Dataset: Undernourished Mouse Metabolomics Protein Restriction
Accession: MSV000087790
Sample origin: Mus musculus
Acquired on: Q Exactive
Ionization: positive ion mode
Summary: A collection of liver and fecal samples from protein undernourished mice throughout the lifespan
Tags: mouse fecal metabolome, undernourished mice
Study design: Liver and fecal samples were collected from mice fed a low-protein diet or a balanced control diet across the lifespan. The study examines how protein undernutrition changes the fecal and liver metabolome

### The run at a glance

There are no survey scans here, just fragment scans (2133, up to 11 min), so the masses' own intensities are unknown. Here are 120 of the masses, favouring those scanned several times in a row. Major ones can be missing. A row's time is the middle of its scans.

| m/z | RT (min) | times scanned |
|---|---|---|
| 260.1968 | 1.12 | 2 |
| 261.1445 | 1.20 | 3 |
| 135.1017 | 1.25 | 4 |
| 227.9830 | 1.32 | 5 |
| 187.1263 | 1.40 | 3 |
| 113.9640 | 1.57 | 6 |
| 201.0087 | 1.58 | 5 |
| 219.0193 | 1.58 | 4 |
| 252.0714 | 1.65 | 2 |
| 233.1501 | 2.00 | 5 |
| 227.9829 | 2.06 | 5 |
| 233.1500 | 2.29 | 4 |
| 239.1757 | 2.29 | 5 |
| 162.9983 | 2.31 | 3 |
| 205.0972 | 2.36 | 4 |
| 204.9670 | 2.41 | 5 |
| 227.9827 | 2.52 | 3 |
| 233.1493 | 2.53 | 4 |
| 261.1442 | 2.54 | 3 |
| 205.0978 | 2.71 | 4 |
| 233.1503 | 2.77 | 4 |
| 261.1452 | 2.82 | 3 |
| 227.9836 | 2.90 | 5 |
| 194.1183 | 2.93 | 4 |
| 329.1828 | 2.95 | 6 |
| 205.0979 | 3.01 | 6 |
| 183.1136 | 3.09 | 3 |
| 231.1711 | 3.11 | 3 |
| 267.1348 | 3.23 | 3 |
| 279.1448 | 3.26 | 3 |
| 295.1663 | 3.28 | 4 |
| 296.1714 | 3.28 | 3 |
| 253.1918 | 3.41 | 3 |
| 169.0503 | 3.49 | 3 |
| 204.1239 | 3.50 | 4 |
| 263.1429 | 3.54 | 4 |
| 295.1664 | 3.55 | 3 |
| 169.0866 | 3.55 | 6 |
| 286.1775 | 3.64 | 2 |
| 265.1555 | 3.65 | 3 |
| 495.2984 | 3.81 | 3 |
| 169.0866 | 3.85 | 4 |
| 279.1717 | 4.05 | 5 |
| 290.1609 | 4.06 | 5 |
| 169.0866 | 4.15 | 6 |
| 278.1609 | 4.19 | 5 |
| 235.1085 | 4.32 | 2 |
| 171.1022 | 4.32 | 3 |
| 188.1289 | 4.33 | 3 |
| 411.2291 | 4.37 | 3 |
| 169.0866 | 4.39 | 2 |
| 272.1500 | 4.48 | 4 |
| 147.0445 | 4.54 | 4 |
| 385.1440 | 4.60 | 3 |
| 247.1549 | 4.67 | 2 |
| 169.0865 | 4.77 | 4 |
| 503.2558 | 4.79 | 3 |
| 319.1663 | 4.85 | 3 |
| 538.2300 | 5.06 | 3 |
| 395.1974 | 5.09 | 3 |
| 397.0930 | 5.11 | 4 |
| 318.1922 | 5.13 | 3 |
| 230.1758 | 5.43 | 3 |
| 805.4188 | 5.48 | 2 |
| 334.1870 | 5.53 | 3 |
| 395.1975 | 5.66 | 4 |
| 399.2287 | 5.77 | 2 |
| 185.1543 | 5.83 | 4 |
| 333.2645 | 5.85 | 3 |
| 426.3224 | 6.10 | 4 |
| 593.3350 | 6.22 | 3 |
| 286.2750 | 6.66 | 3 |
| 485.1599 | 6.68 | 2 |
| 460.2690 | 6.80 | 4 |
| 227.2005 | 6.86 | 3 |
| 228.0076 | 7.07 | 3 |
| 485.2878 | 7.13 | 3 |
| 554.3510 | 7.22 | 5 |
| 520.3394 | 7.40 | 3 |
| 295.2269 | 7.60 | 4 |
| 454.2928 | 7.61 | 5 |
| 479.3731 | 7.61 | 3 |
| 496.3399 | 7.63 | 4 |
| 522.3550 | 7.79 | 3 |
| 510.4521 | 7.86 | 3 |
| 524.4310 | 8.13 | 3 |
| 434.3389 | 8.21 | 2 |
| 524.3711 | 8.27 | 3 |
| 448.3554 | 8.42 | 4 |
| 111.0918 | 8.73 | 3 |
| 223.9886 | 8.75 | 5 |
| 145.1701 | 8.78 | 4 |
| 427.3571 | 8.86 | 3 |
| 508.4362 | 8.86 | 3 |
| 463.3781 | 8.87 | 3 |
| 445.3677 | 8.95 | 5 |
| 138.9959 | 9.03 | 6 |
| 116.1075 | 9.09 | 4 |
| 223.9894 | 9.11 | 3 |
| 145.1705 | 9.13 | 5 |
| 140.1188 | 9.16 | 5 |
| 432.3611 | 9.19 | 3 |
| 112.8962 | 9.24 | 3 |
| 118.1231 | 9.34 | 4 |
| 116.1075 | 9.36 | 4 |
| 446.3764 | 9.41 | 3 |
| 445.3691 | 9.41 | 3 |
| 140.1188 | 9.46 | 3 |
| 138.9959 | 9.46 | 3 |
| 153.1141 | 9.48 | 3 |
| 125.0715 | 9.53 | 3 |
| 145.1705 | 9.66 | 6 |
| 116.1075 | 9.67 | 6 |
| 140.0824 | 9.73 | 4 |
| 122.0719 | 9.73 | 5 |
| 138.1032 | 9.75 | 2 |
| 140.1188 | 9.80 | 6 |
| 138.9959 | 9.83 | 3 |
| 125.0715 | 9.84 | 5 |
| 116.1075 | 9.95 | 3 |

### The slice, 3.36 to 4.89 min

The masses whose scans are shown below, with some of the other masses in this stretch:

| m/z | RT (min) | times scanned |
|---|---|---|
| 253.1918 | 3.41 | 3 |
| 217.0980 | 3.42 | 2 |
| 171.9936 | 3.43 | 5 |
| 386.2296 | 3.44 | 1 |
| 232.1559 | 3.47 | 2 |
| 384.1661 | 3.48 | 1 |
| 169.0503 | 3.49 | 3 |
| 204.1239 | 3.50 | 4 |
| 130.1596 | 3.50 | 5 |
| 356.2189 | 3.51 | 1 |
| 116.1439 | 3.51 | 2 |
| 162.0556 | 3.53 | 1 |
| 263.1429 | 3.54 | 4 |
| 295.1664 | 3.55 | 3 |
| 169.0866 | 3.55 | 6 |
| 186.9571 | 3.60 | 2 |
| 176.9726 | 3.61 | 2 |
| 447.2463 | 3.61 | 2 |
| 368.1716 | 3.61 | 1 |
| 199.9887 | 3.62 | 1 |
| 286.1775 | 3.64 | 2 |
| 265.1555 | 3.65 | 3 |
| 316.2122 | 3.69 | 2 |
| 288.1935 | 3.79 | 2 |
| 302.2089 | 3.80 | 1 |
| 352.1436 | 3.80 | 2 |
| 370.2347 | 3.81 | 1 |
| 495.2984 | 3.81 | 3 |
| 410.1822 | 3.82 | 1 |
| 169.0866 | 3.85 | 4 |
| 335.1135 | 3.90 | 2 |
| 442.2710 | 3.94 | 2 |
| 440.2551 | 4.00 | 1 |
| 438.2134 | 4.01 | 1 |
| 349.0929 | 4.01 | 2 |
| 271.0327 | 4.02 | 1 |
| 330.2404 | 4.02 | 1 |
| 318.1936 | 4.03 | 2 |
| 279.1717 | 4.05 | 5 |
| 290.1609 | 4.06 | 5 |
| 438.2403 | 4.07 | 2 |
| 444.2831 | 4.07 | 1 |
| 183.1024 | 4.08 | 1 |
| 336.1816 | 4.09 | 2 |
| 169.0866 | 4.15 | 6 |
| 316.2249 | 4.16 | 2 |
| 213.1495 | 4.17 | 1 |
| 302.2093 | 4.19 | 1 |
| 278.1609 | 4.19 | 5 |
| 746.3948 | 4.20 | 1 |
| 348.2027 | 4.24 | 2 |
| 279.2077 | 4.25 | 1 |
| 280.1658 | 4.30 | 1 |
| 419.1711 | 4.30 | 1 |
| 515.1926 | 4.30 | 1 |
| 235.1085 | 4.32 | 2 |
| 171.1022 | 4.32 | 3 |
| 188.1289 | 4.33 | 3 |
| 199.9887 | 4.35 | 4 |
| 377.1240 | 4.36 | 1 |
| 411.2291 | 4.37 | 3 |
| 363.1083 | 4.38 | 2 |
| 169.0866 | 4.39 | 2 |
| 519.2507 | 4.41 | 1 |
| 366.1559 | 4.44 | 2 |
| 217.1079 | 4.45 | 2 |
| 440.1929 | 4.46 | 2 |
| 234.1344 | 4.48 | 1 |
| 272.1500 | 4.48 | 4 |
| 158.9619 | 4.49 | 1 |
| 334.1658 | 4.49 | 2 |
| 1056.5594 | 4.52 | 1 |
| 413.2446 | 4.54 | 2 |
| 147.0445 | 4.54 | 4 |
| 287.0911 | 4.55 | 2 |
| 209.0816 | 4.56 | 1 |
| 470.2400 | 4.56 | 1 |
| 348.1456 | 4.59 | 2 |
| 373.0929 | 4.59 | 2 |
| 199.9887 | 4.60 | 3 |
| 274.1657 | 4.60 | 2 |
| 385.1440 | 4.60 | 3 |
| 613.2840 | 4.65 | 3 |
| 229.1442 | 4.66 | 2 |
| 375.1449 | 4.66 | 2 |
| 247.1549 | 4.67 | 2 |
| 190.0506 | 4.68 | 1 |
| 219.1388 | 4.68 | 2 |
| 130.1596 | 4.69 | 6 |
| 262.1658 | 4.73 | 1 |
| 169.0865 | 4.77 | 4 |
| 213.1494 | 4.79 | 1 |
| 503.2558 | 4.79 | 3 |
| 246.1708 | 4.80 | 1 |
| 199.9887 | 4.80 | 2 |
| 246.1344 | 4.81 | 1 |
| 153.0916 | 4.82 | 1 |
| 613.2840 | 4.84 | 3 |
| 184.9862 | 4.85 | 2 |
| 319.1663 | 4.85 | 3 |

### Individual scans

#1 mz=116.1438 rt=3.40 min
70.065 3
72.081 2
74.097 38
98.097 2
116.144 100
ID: Ion C7H18N+, likely [M+H]+ of C7H17N; structure open. Confidence 0.88. Class: Organonitrogen compounds.
Annotated peaks: 72.081 C4H10N+ (C3H8 lost) | 74.097 C4H12N+ (C3H6 lost) | 116.144 C7H18N+ precursor
Structure candidates for C7H17N [M+H]+, most likely first: Butylisopropylamine, CCCCNC(C)C: 0.17 | methanidyl(dipropyl)azanium, [CH2-][NH+](CCC)CCC: 0.03 | other: 0.80

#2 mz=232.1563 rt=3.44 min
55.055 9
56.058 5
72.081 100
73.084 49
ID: Small ions: 72.081 C4H10N+, 55.055 C4H7+.

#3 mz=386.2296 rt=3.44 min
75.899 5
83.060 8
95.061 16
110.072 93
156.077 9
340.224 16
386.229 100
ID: Ion formula probably C18H32N3O6+. Confidence 0.89. Class: Carboxylic acids and derivatives.
Annotated peaks: 83.060 C4H7N2+ | 95.061 C5H7N2+ | 110.072 C5H8N3+ | 156.077 C6H10N3O2+ | 340.224 C17H30N3O4+ (CH2O2 lost) | 386.229 C18H32N3O6+ precursor

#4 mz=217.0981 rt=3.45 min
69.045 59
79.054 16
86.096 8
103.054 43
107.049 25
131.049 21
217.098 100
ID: Ion C12H13N2O2+, likely [M+H]+ of C12H12N2O2; structure open. A better scan would help confirm this. Confidence 0.85.
Annotated peaks: 69.045 C3H5N2+ | 79.054 C6H7+ | 103.054 C8H7+ | 107.049 C7H7O+ | 131.049 C9H7O+ (C3H6N2O lost) | 217.098 C12H13N2O2+ precursor
Structure candidates for C12H12N2O2 [M+H]+, most likely first: 2-imidazol-1-yl-3-phenylpropanoic acid, O=C(O)C(Cc1ccccc1)n1ccnc1: 0.27 | other: 0.73

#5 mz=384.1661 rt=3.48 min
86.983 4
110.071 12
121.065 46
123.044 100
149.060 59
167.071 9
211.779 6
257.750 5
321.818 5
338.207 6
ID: Ranked ion formulas (unconfirmed): C18H26NO8+, score 0.51. If right, neutral C18H22O8, [M+NH4]+. If C18H26NO8+: fragment formulas: 167.071 C9H11O3+, 149.060 C9H9O2+, 123.044 C7H7O2+, 121.065 C8H9O+.

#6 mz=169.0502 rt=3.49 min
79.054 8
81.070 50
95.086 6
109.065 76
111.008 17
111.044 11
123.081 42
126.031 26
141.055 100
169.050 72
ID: [M+H]+ of C8H8O4; best candidate, uncertain: 2,6-Dimethoxyquinone, COC1=CC(=O)C=C(OC)C1=O. Confidence 0.68. Class: Organooxygen compounds.
Annotated peaks: 79.054 C6H7+ (C2H2O4 lost) | 81.070 C6H9+ (C2O4 lost) | 111.008 C5H3O3+ (C3H6O lost) | 111.044 C6H7O2+ (C2H2O2 lost) | 141.055 C7H9O3+ (CO lost) | 169.050 C8H9O4+ precursor
Structure candidates for C8H8O4 [M+H]+, most likely first: 2,6-Dimethoxyquinone, COC1=CC(=O)C=C(OC)C1=O: 0.68 | 2,5-Dimethoxy-1,4-benzoquinone, COC1=CC(=O)C(OC)=CC1=O: 0.08 | 4,5-dimethoxycyclohexa-3,5-diene-1,2-dione, COC1=CC(=O)C(=O)C=C1OC: 0.07 | 3,5-dimethoxycyclohexa-3,5-diene-1,2-dione, COC1=CC(=O)C(=O)C(OC)=C1: 0.03 | other: 0.14

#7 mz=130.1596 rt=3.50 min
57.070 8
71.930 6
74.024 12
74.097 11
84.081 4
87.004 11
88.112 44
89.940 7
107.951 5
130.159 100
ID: Ion formula C8H20N+; adduct and structure open. Confidence 0.98. Class: Organonitrogen compounds. A better scan would help confirm this.
Annotated peaks: 57.070 C4H9+ (C4H11N lost) | 74.097 C4H12N+ (C4H8 lost) | 88.112 C5H14N+ (C3H6 lost) | 130.159 C8H20N+ precursor

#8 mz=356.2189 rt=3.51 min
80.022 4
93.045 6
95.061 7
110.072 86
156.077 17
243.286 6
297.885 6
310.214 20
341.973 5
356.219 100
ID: Ion C17H30N3O5+, likely [M+H]+ of C17H29N3O5; structure open. Confidence 0.85. Class: Carboxylic acids and derivatives.
Annotated peaks: 93.045 C5H5N2+ | 95.061 C5H7N2+ | 110.072 C5H8N3+ | 156.077 C6H10N3O2+ | 310.214 C16H28N3O3+ (CH2O2 lost) | 356.219 C17H30N3O5+ precursor

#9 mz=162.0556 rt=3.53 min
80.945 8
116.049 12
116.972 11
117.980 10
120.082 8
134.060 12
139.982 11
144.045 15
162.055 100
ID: Ion C9H8NO2+, likely [M+H]+ of C9H7NO2; structure open.

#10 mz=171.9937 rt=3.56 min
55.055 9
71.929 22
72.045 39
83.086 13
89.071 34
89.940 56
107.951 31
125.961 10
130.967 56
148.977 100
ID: Reads as inorganic or metal-containing ion. Confidence 0.80.

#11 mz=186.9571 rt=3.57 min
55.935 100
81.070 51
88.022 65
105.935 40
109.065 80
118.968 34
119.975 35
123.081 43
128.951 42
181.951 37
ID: Reads as inorganic or metal-containing ion. Confidence 0.80.

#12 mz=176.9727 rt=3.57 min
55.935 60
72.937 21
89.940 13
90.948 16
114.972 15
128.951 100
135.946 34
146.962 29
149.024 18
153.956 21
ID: Reads as inorganic or metal-containing ion. Confidence 0.80.

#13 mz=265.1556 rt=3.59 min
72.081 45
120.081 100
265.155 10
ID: Likely Phenylalanylvaline, CC(C)C(NC(=O)C(N)Cc1ccccc1)C(=O)O or a close isomer (C14H20N2O3, [M+H]+). Confidence 0.78. Class: Carboxylic acids and derivatives.
Annotated peaks: 72.081 C4H10N+ | 120.081 C8H10N+ | 265.155 C14H21N2O3+ precursor

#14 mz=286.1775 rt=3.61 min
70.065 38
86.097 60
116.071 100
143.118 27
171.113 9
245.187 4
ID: Ion C13H24N3O4+, likely [M+H]+ of C13H23N3O4; structure open. Confidence 0.85. Class: Carboxylic acids and derivatives. A better scan would help confirm this.
Annotated peaks: 70.065 C4H8N+ | 86.097 C5H12N+ | 116.071 C5H10NO2+ | 143.118 C7H15N2O+ | 171.113 C8H15N2O2+
Structure candidates for C13H23N3O4 [M+H]+, most likely first: Gly-Ile-Pro, CCC(C)C(NC(=O)CN)C(=O)N1CCCC1C(=O)O: 0.37 | Gly-Leu-Pro, CC(C)CC(NC(=O)CN)C(=O)N1CCCC1C(=O)O: 0.03 | other: 0.60

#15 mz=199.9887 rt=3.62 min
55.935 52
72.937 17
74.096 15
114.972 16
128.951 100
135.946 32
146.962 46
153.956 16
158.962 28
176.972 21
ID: Reads as inorganic or metal-containing ion. Confidence 0.80.

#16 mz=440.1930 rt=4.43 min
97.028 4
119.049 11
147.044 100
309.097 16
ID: Ion formula probably C21H30NO9+. Another ion of the same compound would help confirm this. Confidence 0.58.
Annotated peaks: 97.028 C5H5O2+ | 119.049 C8H7O+ | 147.044 C9H7O2+ | 309.097 C15H17O7+

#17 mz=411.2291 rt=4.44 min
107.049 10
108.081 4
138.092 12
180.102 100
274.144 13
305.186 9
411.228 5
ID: Ion C24H31N2O4+, likely [M+H]+ of C24H30N2O4; structure open. Confidence 0.89.
Annotated peaks: 107.049 C7H7O+ | 108.081 C7H10N+ | 138.092 C8H12NO+ | 180.102 C10H14NO2+ | 274.144 C16H20NO3+ | 305.186 C17H25N2O3+ | 411.228 C24H31N2O4+ precursor

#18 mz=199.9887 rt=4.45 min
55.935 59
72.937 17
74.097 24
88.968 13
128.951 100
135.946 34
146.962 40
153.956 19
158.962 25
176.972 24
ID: Reads as inorganic or metal-containing ion. Confidence 0.80.

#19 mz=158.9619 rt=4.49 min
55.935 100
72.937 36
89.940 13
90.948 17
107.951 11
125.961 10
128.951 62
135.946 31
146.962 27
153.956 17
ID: Reads as salt cluster ion. Confidence 0.80.

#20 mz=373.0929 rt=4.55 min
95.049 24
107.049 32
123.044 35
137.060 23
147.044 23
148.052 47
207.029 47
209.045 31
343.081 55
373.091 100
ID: Mass differences fit CH2O to 343.081.

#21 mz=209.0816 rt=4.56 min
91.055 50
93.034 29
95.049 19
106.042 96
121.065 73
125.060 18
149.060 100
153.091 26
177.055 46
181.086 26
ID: Ion formula C11H13O4+; adduct and structure open. A better scan would help confirm this. Confidence 0.97.
Annotated peaks: 91.055 C7H7+ | 93.034 C6H5O+ | 95.049 C6H7O+ | 121.065 C8H9O+ (C3H4O3 lost) | 125.060 C7H9O2+ (C4H4O2 lost) | 149.060 C9H9O2+ (C2H4O2 lost) | 153.091 C9H13O2+ (C2O2 lost) | 177.055 C10H9O3+ (CH4O lost) | 181.086 C10H13O3+ (CO lost)

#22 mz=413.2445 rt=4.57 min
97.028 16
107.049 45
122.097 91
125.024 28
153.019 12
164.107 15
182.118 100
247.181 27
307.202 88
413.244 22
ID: Ion formula probably C24H33N2O4+. Confidence 0.65.
Annotated peaks: 97.028 C5H5O2+ | 107.049 C7H7O+ | 122.097 C8H12N+ | 125.024 C6H5O3+ | 153.019 C7H5O4+ | 164.107 C10H14NO+ | 182.118 C10H16NO2+ | 247.181 C15H23N2O+ | 307.202 C17H27N2O3+ | 413.244 C24H33N2O4+ precursor

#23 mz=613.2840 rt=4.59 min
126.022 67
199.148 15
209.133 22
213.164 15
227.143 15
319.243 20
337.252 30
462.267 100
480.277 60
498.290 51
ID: [M+NH4]+ of C26H45NO10S2; a weak lead is 3-Sulfocholyltaurine, CC(CCC(=O)NCCS(=O)(=O)O)C1CCC2C3C(O)CC4CC(OS(=O)(=O)O)CCC4(C)C3CC(O)C12C or something close to it. Confidence 0.52. Class: Steroids and steroid derivatives.
Annotated peaks: 126.022 C2H8NO3S+ | 199.148 C15H19+ | 213.164 C16H21+ | 227.143 C16H19O+ | 498.290 C23H48NO6S2+
Structure candidates for C26H45NO10S2 [M+NH4]+, most likely first: 3-Sulfocholyltaurine, CC(CCC(=O)NCCS(=O)(=O)O)C1CCC2C3C(O)CC4CC(OS(=O)(=O)O)CCC4(C)C3CC(O)C12C: 0.26 | CC(CCC(=O)NCCS(=O)(=O)O)C1CCC2C3C(OS(=O)(=O)O)CC4CC(O)CCC4(C)C3CC(O)C12C: 0.16 | other: 0.58

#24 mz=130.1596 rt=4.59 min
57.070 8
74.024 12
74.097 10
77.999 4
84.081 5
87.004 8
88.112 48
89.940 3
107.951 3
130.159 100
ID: Ion formula C8H20N+; adduct and structure open. Confidence 0.98. Class: Organonitrogen compounds. A better scan would help confirm this.
Annotated peaks: 57.070 C4H9+ (C4H11N lost) | 74.097 C4H12N+ (C4H8 lost) | 88.112 C5H14N+ (C3H6 lost) | 130.159 C8H20N+ precursor

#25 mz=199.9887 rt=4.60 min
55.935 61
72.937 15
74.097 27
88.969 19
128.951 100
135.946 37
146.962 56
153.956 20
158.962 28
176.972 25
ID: Reads as inorganic or metal-containing ion. Confidence 0.80.

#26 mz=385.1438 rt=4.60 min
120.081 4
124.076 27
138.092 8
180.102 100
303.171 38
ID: Ranked ion formulas (unconfirmed): C20H22ClN4O2+, score 0.20; C17H25N2O6S+, score 0.18.

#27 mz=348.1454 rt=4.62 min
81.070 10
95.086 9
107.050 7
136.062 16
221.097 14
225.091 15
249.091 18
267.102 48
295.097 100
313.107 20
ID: Ion C18H22NO6+, likely [M+NH4]+ of C18H18O6; structure open. A better scan would help confirm this. Confidence 0.84.
Annotated peaks: 81.070 C6H9+ | 95.086 C7H11+ | 107.050 C7H7O+ | 221.097 C16H13O+ | 225.091 C15H13O2+ | 249.091 C17H13O2+ | 267.102 C17H15O3+ | 295.097 C18H15O4+ (2 H2O + NH3 lost) | 313.107 C18H17O5+ (H2O + NH3 lost)
Structure candidates for C18H18O6 [M+NH4]+, most likely first: 2,2-bis[(2-hydroxyphenyl)methyl]butanedioic acid, O=C(O)CC(Cc1ccccc1O)(Cc1ccccc1O)C(=O)O: 0.05 | 2,2-bis(3-hydroxyphenyl)hexanedioic acid, O=C(O)CCCC(C(=O)O)(c1cccc(O)c1)c1cccc(O)c1: 0.05 | O=C(O)CCc1ccc(O)c(-c2cc(CCC(=O)O)ccc2O)c1: 0.03 | other: 0.87

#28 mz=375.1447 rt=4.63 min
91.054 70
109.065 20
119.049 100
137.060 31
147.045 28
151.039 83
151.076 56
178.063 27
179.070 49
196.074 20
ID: Ion C20H23O7+, likely [M+H]+ of C20H22O7; structure open. Confidence 0.88.
Annotated peaks: 91.054 C7H7+ | 109.065 C7H9O+ | 119.049 C8H7O+ | 137.060 C8H9O2+ | 147.045 C9H7O2+ | 151.039 C8H7O3+ | 151.076 C9H11O2+ | 179.070 C10H11O3+

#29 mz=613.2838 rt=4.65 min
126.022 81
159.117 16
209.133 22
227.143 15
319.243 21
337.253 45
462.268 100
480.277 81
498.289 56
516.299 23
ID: [M+NH4]+ of C26H45NO10S2; a weak lead is 3-Sulfocholyltaurine, CC(CCC(=O)NCCS(=O)(=O)O)C1CCC2C3C(O)CC4CC(OS(=O)(=O)O)CCC4(C)C3CC(O)C12C or something close to it. Confidence 0.52. Class: Steroids and steroid derivatives.
Annotated peaks: 126.022 C2H8NO3S+ | 159.117 C12H15+ | 227.143 C16H19O+ | 498.289 C23H48NO6S2+ | 516.299 C26H46NO7S+ (H3NO3S lost)
Structure candidates for C26H45NO10S2 [M+NH4]+, most likely first: 3-Sulfocholyltaurine, CC(CCC(=O)NCCS(=O)(=O)O)C1CCC2C3C(O)CC4CC(OS(=O)(=O)O)CCC4(C)C3CC(O)C12C: 0.26 | CC(CCC(=O)NCCS(=O)(=O)O)C1CCC2C3C(OS(=O)(=O)O)CC4CC(O)CCC4(C)C3CC(O)C12C: 0.16 | other: 0.58

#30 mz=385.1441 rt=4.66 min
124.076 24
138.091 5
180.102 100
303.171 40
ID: Ranked ion formulas (unconfirmed): C17H25N2O6S+, score 0.21.

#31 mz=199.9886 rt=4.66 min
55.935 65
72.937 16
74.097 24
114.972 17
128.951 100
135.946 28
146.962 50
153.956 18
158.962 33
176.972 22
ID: Reads as inorganic or metal-containing ion. Confidence 0.80.

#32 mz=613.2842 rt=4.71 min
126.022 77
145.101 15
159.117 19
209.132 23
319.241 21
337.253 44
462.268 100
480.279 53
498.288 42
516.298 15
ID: [M+NH4]+ of C26H45NO10S2; a weak lead is 3-Sulfocholyltaurine, CC(CCC(=O)NCCS(=O)(=O)O)C1CCC2C3C(O)CC4CC(OS(=O)(=O)O)CCC4(C)C3CC(O)C12C or something close to it. Confidence 0.52. Class: Steroids and steroid derivatives.
Annotated peaks: 126.022 C2H8NO3S+ | 145.101 C11H13+ | 159.117 C12H15+ | 498.288 C23H48NO6S2+ | 516.298 C26H46NO7S+ (H3NO3S lost)
Structure candidates for C26H45NO10S2 [M+NH4]+, most likely first: 3-Sulfocholyltaurine, CC(CCC(=O)NCCS(=O)(=O)O)C1CCC2C3C(O)CC4CC(OS(=O)(=O)O)CCC4(C)C3CC(O)C12C: 0.26 | CC(CCC(=O)NCCS(=O)(=O)O)C1CCC2C3C(OS(=O)(=O)O)CC4CC(O)CCC4(C)C3CC(O)C12C: 0.16 | other: 0.58

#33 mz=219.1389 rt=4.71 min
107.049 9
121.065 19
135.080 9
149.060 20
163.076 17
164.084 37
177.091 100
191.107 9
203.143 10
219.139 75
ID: Ion formula C14H19O2+; adduct and structure open. A better scan would help confirm this. Confidence 0.95.
Annotated peaks: 107.049 C7H7O+ | 121.065 C8H9O+ (C6H10O lost) | 135.080 C9H11O+ (C5H8O lost) | 149.060 C9H9O2+ (C5H10 lost) | 163.076 C10H11O2+ (C4H8 lost) | 177.091 C11H13O2+ (C3H6 lost) | 191.107 C12H15O2+ (C2H4 lost) | 219.139 C14H19O2+ precursor
Structure candidates for C14H18O2 [M+H]+, most likely first: 2,2,7,7-tetramethyl-3,6-dihydrofuro[3,2-g][1]benzofuran, CC1(C)Cc2ccc3c(c2O1)OC(C)(C)C3: 0.10 | 3,8-dimethyl-2,3,4,7,8,9-hexahydropyrano[2,3-g]chromene, CC1COc2cc3c(cc2C1)OCC(C)C3: 0.04 | 2,2-dimethyl-7-(2-methylprop-2-enoxy)-3H-1-benzofuran, C=C(C)COc1cccc2c1OC(C)(C)C2: 0.03 | other: 0.83

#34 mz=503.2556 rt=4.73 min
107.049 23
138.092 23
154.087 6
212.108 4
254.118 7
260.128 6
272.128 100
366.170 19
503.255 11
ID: Ion formula probably C30H35N2O5+. Confidence 0.64.
Annotated peaks: 107.049 C7H7O+ | 138.092 C8H12NO+ | 154.087 C8H12NO2+ | 212.108 C14H14NO+ | 254.118 C16H16NO2+ | 260.128 C15H18NO3+ | 272.128 C16H18NO3+ | 366.170 C22H24NO4+ | 503.255 C30H35N2O5+ precursor

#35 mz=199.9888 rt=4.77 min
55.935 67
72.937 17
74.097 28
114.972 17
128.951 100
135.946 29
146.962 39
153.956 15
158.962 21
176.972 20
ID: Reads as inorganic or metal-containing ion. Confidence 0.80.

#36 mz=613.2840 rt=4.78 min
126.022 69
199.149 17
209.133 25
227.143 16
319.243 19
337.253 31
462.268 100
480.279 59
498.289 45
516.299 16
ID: [M+NH4]+ of C26H45NO10S2; a weak lead is 3-Sulfocholyltaurine, CC(CCC(=O)NCCS(=O)(=O)O)C1CCC2C3C(O)CC4CC(OS(=O)(=O)O)CCC4(C)C3CC(O)C12C or something close to it. Confidence 0.52. Class: Steroids and steroid derivatives.
Annotated peaks: 126.022 C2H8NO3S+ | 199.149 C15H19+ | 227.143 C16H19O+ | 498.289 C23H48NO6S2+ | 516.299 C26H46NO7S+ (H3NO3S lost)
Structure candidates for C26H45NO10S2 [M+NH4]+, most likely first: 3-Sulfocholyltaurine, CC(CCC(=O)NCCS(=O)(=O)O)C1CCC2C3C(O)CC4CC(OS(=O)(=O)O)CCC4(C)C3CC(O)C12C: 0.26 | CC(CCC(=O)NCCS(=O)(=O)O)C1CCC2C3C(OS(=O)(=O)O)CC4CC(O)CCC4(C)C3CC(O)C12C: 0.16 | other: 0.58

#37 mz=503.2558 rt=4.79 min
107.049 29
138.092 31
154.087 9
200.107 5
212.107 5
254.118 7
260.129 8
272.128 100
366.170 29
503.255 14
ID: Ion formula probably C30H35N2O5+. Confidence 0.64.
Annotated peaks: 107.049 C7H7O+ | 138.092 C8H12NO+ | 154.087 C8H12NO2+ | 200.107 C13H14NO+ | 212.107 C14H14NO+ | 254.118 C16H16NO2+ | 260.129 C15H18NO3+ | 272.128 C16H18NO3+ | 366.170 C22H24NO4+ | 503.255 C30H35N2O5+ precursor

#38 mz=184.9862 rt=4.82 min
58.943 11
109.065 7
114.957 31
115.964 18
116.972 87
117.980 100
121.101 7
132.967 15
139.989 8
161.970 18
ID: Reads as inorganic or metal-containing ion. Confidence 0.80.

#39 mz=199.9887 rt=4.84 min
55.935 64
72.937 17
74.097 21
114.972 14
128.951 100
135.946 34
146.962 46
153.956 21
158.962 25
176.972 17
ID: Reads as inorganic or metal-containing ion. Confidence 0.80.

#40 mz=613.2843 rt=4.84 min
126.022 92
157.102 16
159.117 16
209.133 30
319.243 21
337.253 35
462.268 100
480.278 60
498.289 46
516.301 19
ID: [M+NH4]+ of C26H45NO10S2; a weak lead is 3-Sulfocholyltaurine, CC(CCC(=O)NCCS(=O)(=O)O)C1CCC2C3C(O)CC4CC(OS(=O)(=O)O)CCC4(C)C3CC(O)C12C or something close to it. Confidence 0.52. Class: Steroids and steroid derivatives.
Annotated peaks: 126.022 C2H8NO3S+ | 157.102 C12H13+ | 159.117 C12H15+ | 498.289 C23H48NO6S2+ | 516.301 C26H46NO7S+ (H3NO3S lost)
Structure candidates for C26H45NO10S2 [M+NH4]+, most likely first: 3-Sulfocholyltaurine, CC(CCC(=O)NCCS(=O)(=O)O)C1CCC2C3C(O)CC4CC(OS(=O)(=O)O)CCC4(C)C3CC(O)C12C: 0.26 | CC(CCC(=O)NCCS(=O)(=O)O)C1CCC2C3C(OS(=O)(=O)O)CC4CC(O)CCC4(C)C3CC(O)C12C: 0.16 | other: 0.58

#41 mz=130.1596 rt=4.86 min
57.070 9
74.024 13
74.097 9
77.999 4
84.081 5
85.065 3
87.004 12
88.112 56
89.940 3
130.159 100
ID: Ion formula C8H20N+; adduct and structure open. Confidence 0.98. Class: Organonitrogen compounds. A better scan would help confirm this.
Annotated peaks: 57.070 C4H9+ (C4H11N lost) | 74.097 C4H12N+ (C4H8 lost) | 88.112 C5H14N+ (C3H6 lost) | 130.159 C8H20N+ precursor

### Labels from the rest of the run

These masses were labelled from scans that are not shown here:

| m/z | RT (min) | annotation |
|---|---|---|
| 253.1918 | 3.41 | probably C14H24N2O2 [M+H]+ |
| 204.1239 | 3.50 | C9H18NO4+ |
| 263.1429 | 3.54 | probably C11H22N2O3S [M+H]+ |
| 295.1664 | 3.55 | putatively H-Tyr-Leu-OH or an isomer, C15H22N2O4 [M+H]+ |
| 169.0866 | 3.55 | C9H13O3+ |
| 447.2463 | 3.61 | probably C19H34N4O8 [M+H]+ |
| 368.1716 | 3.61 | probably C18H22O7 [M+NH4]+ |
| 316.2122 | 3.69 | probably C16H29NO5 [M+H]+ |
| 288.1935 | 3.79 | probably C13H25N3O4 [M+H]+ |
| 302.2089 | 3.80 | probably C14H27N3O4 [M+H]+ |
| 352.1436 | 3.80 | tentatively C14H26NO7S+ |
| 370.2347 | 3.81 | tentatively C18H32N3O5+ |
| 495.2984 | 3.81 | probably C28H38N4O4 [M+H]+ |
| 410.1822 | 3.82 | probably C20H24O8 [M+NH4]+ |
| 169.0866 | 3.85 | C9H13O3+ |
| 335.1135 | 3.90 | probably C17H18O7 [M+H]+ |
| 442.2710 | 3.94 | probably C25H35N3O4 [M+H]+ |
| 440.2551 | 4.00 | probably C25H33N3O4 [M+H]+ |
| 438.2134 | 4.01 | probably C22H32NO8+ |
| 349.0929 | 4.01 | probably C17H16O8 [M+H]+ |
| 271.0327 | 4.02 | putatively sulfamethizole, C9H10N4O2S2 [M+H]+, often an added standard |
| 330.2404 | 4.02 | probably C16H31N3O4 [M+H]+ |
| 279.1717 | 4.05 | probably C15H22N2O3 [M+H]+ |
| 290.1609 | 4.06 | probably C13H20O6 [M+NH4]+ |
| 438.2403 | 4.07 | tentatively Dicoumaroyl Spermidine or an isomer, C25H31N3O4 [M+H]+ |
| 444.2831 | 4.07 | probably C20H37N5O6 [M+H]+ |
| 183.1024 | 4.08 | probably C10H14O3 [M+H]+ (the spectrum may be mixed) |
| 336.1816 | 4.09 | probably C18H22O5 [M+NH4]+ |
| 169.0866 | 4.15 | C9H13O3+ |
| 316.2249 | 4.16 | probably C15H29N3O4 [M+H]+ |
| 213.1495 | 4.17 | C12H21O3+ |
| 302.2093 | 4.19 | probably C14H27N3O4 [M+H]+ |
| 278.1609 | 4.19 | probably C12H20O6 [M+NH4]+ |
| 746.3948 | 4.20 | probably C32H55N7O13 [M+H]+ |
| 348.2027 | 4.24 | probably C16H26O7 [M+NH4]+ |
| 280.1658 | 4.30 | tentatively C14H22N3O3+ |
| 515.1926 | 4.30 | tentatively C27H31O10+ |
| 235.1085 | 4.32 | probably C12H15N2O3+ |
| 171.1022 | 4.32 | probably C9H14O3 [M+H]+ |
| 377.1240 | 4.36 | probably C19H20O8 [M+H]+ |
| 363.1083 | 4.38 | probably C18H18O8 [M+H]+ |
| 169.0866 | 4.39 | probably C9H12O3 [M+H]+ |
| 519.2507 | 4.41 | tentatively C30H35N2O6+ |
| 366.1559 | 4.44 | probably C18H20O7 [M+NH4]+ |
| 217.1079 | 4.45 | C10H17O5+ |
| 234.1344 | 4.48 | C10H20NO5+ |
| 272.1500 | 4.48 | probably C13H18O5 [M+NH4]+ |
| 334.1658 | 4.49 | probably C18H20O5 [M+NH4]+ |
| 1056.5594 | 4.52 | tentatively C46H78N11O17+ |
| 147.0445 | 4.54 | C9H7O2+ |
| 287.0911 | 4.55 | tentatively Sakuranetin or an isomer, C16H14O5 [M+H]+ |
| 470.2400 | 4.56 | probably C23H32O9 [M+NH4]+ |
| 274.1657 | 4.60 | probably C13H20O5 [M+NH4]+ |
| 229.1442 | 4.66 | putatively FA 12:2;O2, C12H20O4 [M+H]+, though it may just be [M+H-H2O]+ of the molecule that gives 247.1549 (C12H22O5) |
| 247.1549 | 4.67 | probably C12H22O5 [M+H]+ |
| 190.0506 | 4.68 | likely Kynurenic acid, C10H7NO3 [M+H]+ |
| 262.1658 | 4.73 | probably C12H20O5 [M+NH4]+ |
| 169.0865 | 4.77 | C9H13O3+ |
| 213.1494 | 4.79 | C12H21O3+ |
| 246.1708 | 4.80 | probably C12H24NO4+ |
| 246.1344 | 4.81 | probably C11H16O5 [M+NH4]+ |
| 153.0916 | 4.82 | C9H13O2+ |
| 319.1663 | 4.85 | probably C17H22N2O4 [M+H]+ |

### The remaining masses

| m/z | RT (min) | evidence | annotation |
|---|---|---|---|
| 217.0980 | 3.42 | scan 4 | probably C12H12N2O2 [M+H]+ |
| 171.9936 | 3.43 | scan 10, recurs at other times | probably an inorganic or metal-containing ion (perhaps background, or a peak's tail) |
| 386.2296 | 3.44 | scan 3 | tentatively C18H32N3O6+ |
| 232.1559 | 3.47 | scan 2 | unlabelled |
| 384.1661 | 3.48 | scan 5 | unlabelled |
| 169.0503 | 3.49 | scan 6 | tentatively 2,6-Dimethoxyquinone, C8H8O4 [M+H]+ |
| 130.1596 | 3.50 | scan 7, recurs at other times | probably C8H20N+ (perhaps background, or a peak's tail) |
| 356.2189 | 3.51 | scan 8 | probably C17H29N3O5 [M+H]+ |
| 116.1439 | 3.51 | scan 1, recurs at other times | probably C7H17N [M+H]+ (perhaps background, or a peak's tail) |
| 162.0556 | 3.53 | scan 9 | probably C9H7NO2 [M+H]+ |
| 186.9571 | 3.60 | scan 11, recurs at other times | probably an inorganic or metal-containing ion (perhaps background, or a peak's tail) |
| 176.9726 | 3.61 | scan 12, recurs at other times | probably an inorganic or metal-containing ion (perhaps background, or a peak's tail) |
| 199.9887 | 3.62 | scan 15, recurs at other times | probably an inorganic or metal-containing ion (perhaps background, or a peak's tail) |
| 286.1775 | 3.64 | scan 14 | probably C13H23N3O4 [M+H]+ |
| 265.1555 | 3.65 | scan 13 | likely Phenylalanylvaline or an isomer, C14H20N2O3 [M+H]+ |
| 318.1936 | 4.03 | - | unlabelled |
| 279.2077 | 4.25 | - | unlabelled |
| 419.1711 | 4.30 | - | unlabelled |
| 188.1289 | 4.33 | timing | probably [M+NH4]+ of the molecule that gives 171.1022 (C9H14O3) |
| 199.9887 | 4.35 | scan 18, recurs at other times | probably an inorganic or metal-containing ion (perhaps background, or a peak's tail) |
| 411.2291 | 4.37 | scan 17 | probably C24H30N2O4 [M+H]+ |
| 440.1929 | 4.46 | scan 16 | tentatively C21H30NO9+ |
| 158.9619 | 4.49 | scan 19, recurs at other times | probably a salt cluster ion (perhaps background, or a peak's tail) |
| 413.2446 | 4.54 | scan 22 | tentatively C24H33N2O4+ |
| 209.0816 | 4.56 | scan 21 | probably C11H13O4+ |
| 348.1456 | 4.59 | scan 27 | probably C18H18O6 [M+NH4]+ |
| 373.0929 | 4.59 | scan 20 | unlabelled |
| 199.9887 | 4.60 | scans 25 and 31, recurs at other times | probably an inorganic or metal-containing ion (perhaps background, or a peak's tail) |
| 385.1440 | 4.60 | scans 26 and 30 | unlabelled |
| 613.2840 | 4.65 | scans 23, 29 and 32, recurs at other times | tentatively 3-Sulfocholyltaurine or an isomer, C26H45NO10S2 [M+NH4]+ (perhaps background, or a peak's tail) |
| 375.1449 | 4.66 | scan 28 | probably C20H22O7 [M+H]+ |
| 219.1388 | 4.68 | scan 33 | probably C14H19O2+ |
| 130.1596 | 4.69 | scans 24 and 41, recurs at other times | probably C8H20N+ (perhaps background, or a peak's tail) |
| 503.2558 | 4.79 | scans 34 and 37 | tentatively C30H35N2O5+ |
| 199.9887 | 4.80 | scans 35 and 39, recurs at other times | probably an inorganic or metal-containing ion (perhaps background, or a peak's tail) |
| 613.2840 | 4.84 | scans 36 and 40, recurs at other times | tentatively 3-Sulfocholyltaurine or an isomer, C26H45NO10S2 [M+NH4]+ (perhaps background, or a peak's tail) |
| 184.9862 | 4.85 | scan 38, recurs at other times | probably an inorganic or metal-containing ion (perhaps background, or a peak's tail) |

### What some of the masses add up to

- At 4.32 min, 2 masses probably come from one molecule, C9H14O3: 171.1022 [M+H]+ and 188.1289 [M+NH4]+.